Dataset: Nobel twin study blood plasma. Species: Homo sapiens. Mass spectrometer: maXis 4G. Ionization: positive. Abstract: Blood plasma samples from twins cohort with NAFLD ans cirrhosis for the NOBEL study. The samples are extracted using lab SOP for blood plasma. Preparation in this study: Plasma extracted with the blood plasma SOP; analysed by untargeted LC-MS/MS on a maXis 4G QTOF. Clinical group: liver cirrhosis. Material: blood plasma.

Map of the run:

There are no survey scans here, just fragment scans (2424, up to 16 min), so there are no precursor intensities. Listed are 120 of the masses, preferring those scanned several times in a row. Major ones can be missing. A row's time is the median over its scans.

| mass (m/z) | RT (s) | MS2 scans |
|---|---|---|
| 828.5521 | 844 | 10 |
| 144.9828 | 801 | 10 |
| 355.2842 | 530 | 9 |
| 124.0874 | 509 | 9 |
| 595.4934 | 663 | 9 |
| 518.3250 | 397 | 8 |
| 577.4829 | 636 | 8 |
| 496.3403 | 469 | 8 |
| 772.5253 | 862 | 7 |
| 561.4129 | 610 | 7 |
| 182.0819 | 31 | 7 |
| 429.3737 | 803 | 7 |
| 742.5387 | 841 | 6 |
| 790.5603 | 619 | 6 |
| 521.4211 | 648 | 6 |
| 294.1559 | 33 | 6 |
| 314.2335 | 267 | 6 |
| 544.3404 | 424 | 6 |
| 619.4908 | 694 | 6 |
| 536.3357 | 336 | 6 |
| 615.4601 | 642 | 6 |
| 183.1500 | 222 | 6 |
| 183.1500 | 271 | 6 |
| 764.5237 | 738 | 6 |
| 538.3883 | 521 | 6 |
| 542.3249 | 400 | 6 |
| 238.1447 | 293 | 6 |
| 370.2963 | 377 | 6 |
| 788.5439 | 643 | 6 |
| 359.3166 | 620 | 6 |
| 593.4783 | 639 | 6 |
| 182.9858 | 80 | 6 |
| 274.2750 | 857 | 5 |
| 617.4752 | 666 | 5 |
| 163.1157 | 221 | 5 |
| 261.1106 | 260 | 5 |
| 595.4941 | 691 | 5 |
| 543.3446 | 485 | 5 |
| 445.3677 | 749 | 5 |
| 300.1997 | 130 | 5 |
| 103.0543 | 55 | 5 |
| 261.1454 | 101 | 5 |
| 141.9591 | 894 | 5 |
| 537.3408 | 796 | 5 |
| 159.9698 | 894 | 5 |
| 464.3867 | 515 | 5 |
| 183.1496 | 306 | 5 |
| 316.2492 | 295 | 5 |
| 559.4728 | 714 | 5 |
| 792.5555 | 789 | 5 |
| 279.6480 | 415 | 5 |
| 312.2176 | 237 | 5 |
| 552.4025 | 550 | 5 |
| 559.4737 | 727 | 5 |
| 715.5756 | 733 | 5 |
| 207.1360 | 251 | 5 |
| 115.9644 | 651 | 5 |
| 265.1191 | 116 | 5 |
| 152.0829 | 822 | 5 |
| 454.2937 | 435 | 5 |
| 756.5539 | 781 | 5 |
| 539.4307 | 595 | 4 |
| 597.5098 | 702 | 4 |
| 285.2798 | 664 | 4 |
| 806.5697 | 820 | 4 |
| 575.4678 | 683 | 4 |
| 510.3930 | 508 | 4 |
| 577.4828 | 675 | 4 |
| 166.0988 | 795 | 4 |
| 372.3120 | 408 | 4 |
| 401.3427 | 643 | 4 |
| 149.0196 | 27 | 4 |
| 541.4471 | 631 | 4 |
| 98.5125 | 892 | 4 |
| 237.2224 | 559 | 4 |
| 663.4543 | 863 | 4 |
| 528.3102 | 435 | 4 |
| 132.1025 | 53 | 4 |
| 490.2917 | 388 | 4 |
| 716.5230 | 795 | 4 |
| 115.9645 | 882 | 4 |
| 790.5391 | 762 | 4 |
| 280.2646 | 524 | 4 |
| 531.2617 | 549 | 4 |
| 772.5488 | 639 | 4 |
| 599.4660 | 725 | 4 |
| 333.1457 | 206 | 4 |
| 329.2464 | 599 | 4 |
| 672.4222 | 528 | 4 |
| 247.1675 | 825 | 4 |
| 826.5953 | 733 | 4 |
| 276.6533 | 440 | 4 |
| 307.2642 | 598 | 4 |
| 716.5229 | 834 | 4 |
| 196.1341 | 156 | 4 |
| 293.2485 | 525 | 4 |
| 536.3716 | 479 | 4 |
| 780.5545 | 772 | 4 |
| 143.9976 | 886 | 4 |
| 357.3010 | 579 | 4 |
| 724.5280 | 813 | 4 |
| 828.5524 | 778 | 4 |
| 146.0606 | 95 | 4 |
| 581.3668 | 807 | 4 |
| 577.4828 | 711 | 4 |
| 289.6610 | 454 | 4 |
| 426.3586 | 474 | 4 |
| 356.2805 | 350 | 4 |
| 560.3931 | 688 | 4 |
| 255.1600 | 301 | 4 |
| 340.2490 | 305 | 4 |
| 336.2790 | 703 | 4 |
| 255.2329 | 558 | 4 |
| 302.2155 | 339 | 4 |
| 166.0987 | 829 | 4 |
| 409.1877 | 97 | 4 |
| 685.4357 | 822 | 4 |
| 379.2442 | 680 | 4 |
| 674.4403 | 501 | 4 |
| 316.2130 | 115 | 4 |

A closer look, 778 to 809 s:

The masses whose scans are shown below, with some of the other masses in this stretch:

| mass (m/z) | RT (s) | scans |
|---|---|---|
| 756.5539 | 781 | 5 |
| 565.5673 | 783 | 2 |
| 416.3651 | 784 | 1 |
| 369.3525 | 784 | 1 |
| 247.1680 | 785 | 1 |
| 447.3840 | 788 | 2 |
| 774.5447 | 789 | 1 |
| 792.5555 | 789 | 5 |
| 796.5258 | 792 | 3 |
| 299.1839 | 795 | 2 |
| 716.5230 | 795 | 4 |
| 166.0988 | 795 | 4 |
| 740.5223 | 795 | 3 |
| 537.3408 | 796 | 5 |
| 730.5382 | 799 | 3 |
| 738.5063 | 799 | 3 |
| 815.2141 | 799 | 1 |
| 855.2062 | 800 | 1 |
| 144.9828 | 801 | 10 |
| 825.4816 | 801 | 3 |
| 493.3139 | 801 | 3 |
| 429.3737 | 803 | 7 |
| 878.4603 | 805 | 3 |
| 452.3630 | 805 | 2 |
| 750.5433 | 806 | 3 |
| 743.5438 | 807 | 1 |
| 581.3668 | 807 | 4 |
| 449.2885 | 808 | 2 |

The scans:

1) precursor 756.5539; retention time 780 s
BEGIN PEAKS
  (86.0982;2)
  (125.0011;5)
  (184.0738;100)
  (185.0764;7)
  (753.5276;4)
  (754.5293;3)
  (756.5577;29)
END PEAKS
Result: [M+H]+ of PC 34:3, C42H78NO8P (rule-based lipid annotation). Only the total of carbons and double bonds is known.
Peak assignments:
  756.5577 C42H79NO8P+ precursor
  184.0738 C5H15NO4P+
  125.0011 C2H6O4P+

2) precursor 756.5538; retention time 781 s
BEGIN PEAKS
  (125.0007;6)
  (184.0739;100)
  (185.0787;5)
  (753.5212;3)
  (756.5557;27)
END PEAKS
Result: [M+H]+ of PC 34:3, C42H78NO8P (rule-based lipid annotation).
Peak assignments:
  756.5557 C42H79NO8P+ precursor
  184.0739 C5H15NO4P+
  125.0007 C2H6O4P+

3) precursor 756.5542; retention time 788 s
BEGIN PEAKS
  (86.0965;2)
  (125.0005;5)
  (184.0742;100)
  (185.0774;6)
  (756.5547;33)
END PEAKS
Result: Likely formula C42H78NO8P ([M+H]+, ion C42H79NO8P+). Likely class: Glycerophospholipids.
Peak assignments:
  756.5547 C42H79NO8P+ precursor
  184.0742 C5H15NO4P+
  125.0005 C2H6O4P+

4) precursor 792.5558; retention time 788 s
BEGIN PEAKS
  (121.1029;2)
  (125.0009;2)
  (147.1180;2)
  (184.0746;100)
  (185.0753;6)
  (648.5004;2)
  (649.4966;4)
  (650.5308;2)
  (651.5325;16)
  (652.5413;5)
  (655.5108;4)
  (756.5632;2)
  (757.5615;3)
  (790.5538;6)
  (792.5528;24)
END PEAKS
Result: Composition C45H79NO8P+; not identified further.
Peak assignments:
  792.5528 C45H79NO8P+ precursor
  184.0746 C5H15NO4P+

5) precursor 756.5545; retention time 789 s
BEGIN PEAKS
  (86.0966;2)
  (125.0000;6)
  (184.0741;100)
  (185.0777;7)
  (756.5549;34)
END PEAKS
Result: PC 34:3, C42H78NO8P, [M+H]+; phosphatidylcholine by its class-specific fragments.
Peak assignments:
  756.5549 C42H79NO8P+ precursor
  184.0741 C5H15NO4P+
  125.0000 C2H6O4P+

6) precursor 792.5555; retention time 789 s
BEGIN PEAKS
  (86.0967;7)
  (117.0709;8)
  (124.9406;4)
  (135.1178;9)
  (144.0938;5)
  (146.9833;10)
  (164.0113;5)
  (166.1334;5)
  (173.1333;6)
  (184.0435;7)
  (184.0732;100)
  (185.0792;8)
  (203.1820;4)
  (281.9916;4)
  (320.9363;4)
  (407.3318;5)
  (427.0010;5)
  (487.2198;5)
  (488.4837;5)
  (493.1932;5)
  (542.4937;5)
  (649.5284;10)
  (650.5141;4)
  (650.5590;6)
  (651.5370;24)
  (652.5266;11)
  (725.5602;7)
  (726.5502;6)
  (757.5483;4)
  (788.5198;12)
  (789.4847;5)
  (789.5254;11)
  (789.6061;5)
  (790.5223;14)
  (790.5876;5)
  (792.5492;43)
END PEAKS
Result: Composition C45H79NO8P+; not identified further.
Peak assignments:
  792.5492 C45H79NO8P+ precursor
  651.5370 C43H71O4+
  542.4937 C36H64NO2+
  488.4837 C33H62NO+
  184.0732 C5H15NO4P+
  173.1333 C13H17+
  164.0113 C4H7NO4P+
  135.1178 C10H15+
  117.0709 C9H9+
  86.0967 C5H12N+

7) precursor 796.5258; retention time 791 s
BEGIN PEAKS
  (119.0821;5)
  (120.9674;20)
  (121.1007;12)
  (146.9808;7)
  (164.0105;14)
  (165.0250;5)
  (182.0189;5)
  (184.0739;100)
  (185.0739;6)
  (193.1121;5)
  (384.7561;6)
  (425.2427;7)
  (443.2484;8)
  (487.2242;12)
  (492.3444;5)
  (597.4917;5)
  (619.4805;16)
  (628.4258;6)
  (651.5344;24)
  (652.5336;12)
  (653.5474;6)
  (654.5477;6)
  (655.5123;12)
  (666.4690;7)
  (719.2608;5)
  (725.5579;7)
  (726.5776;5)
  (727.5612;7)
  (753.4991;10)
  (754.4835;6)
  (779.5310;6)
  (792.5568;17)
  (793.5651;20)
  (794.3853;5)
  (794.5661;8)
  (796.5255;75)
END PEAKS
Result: Composition C45H76NNaO7P+; not identified further. Likely class: Glycerophospholipids. Another ion of the same compound would help confirm this.
Peak assignments:
  796.5255 C45H76NNaO7P+ precursor
  754.4835 C42H70NNaO7P+ loss of C3H6
  655.5123 C41H70NO3P+•
  652.5336 C42H70NO4+
  182.0189 C2H10NNaO5P+
  121.1007 C9H13+

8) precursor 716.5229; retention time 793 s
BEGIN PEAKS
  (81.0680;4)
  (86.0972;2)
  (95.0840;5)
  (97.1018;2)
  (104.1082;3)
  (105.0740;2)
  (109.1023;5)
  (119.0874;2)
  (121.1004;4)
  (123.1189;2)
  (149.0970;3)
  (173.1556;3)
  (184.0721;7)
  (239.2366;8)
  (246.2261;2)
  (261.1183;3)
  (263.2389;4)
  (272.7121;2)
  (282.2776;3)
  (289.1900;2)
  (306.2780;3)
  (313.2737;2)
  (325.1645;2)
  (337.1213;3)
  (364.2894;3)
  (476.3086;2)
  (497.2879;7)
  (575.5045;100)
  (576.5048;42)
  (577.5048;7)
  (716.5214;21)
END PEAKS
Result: Composition C39H75NO8P+; not identified further.
Peak assignments:
  716.5214 C39H75NO8P+ precursor
  575.5045 C37H67O4+
  239.2366 C16H31O+
  109.1023 C8H13+

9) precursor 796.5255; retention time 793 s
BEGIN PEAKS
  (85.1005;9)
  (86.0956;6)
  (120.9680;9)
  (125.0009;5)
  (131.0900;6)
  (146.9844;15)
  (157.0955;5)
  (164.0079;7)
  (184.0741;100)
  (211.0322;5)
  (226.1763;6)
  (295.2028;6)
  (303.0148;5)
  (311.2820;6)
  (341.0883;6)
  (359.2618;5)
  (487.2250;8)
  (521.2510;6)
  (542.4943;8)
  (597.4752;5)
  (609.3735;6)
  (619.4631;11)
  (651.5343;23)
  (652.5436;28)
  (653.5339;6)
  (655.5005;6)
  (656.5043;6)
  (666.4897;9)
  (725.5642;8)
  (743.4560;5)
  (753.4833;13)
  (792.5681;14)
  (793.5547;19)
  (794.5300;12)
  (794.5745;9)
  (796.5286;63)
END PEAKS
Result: Best ion formula, uncertain: C42H80KNO8P+. Another ion of the same compound would help confirm this.
Peak assignments:
  796.5286 C42H80KNO8P+ precursor
  753.4833 C40H75KO8P+ loss of C2H5N
  619.4631 C36H69KO3P+
  542.4943 C36H64NO2+
  487.2250 C22H41KO7P+
  85.1005 C6H13+

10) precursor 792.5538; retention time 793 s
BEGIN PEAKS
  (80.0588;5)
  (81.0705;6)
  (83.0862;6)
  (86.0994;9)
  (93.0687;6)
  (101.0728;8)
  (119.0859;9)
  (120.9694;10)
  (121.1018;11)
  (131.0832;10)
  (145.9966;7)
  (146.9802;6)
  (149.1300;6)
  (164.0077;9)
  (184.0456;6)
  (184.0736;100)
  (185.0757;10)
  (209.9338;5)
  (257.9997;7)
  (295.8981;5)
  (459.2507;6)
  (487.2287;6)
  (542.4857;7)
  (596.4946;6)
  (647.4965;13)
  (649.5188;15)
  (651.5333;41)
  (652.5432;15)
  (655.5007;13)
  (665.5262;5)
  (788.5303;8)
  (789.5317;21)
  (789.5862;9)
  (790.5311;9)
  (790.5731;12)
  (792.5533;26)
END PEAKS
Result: Composition C45H79NO8P+; not identified further.
Peak assignments:
  792.5533 C45H79NO8P+ precursor
  665.5262 C40H74O5P+
  652.5432 C39H75NO4P+
  459.2507 C23H40O7P+
  184.0736 C5H15NO4P+
  121.1018 C9H13+
  120.9694 C2H2O4P+
  119.0859 C9H11+
  83.0862 C6H11+
  81.0705 C6H9+

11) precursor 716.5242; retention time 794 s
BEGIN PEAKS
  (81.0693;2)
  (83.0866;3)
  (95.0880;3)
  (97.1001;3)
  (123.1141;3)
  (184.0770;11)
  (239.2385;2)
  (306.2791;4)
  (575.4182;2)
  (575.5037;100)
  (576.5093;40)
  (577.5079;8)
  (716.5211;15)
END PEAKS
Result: Composition C39H75NO8P+; not identified further.
Peak assignments:
  716.5211 C39H75NO8P+ precursor
  575.5037 C37H67O4+
  184.0770 C12H10NO+

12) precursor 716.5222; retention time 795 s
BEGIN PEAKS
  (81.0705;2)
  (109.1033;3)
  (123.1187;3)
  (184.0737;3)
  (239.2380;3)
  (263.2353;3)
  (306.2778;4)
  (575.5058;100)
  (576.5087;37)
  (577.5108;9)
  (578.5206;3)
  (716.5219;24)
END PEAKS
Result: [M+H]+ of PE 34:2, C39H74NO8P (rule-based lipid annotation).
Peak assignments:
  716.5219 C39H75NO8P+ precursor
  575.5058 C37H67O4+

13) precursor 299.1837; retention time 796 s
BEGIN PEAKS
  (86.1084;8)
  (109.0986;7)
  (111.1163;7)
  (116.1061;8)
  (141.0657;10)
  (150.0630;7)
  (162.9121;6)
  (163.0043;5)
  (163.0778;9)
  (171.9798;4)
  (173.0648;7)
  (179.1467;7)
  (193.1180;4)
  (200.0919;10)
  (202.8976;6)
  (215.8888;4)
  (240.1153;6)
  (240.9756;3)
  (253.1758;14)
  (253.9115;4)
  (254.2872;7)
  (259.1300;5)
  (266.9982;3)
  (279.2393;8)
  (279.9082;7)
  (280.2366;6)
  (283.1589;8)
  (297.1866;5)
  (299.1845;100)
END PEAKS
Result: Small ions: 111.1163 C8H15+.

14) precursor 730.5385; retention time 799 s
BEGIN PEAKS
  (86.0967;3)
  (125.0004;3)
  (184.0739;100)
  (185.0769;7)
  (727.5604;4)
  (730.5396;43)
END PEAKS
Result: [M+H]+ of PC 32:2, C40H76NO8P (rule-based lipid annotation). Only the total of carbons and double bonds is known.
Peak assignments:
  730.5396 C40H77NO8P+ precursor
  184.0739 C5H15NO4P+

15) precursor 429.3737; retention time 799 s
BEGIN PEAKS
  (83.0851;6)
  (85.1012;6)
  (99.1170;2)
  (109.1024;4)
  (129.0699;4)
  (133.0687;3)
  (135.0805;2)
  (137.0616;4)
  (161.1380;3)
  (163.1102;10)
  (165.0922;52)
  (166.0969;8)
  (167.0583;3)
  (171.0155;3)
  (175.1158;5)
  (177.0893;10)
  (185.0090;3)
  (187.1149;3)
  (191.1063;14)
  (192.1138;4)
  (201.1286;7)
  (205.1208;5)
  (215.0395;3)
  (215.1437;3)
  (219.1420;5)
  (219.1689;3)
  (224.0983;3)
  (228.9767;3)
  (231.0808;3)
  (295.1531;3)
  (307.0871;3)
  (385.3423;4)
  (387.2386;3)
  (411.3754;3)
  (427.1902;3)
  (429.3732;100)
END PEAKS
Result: Composition C29H49O2+; not identified further.
Peak assignments:
  429.3732 C29H49O2+ precursor
  215.1437 C15H19O+
  201.1286 C14H17O+
  191.1063 C12H15O2+
  165.0922 C10H13O2+
  135.0805 C9H11O+
  129.0699 C10H9+
  109.1024 C8H13+
  99.1170 C7H15+
  85.1012 C6H13+
  83.0851 C6H11+

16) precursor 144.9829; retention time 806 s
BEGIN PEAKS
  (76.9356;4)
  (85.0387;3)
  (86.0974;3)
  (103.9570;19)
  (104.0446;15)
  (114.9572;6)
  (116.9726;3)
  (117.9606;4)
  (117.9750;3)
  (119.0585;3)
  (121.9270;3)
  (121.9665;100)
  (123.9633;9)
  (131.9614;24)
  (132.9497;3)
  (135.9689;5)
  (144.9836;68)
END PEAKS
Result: Reads as inorganic or metal-containing ion.

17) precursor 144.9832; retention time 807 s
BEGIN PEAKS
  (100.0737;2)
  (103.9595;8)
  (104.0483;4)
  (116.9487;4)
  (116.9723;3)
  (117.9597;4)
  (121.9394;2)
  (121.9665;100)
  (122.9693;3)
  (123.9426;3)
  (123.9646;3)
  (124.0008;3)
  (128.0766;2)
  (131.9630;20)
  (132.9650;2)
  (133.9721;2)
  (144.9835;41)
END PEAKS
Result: Reads as inorganic or metal-containing ion.

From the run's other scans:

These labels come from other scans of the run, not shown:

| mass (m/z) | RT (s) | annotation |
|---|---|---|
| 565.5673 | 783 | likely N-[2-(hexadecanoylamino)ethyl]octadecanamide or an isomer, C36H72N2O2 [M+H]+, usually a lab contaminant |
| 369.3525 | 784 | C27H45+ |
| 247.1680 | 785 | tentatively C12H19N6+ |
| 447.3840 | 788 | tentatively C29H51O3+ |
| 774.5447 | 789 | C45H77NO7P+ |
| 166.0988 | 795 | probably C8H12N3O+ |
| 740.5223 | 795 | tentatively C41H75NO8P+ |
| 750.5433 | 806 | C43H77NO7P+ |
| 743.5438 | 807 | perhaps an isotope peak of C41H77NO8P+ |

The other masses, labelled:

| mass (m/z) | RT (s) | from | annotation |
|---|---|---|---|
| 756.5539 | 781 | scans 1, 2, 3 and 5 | PC 34:3, C42H78NO8P [M+H]+ |
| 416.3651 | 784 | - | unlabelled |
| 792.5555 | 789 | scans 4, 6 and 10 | C45H79NO8P+ |
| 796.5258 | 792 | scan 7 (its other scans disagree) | probably C45H76NNaO7P+ |
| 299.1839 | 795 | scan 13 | unlabelled |
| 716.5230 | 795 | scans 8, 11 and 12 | PE 34:2, C39H74NO8P [M+H]+ |
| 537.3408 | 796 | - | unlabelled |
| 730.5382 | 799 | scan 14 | PC 32:2, C40H76NO8P [M+H]+ |
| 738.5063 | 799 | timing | probably [M+Na]+ of the molecule that gives 716.5230 (PE 34:2) |
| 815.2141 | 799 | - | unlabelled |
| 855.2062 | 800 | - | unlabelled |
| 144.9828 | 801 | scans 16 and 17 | probably an inorganic or metal-containing ion |
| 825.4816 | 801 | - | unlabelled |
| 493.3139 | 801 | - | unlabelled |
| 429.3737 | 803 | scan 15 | C29H49O2+ |
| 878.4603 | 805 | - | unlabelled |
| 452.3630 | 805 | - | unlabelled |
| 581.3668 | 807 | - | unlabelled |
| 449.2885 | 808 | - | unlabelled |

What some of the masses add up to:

- At 795 s, 2 masses probably come from one molecule, PE 34:2 (C39H74NO8P): 716.5230 [M+H]+ and 738.5063 [M+Na]+.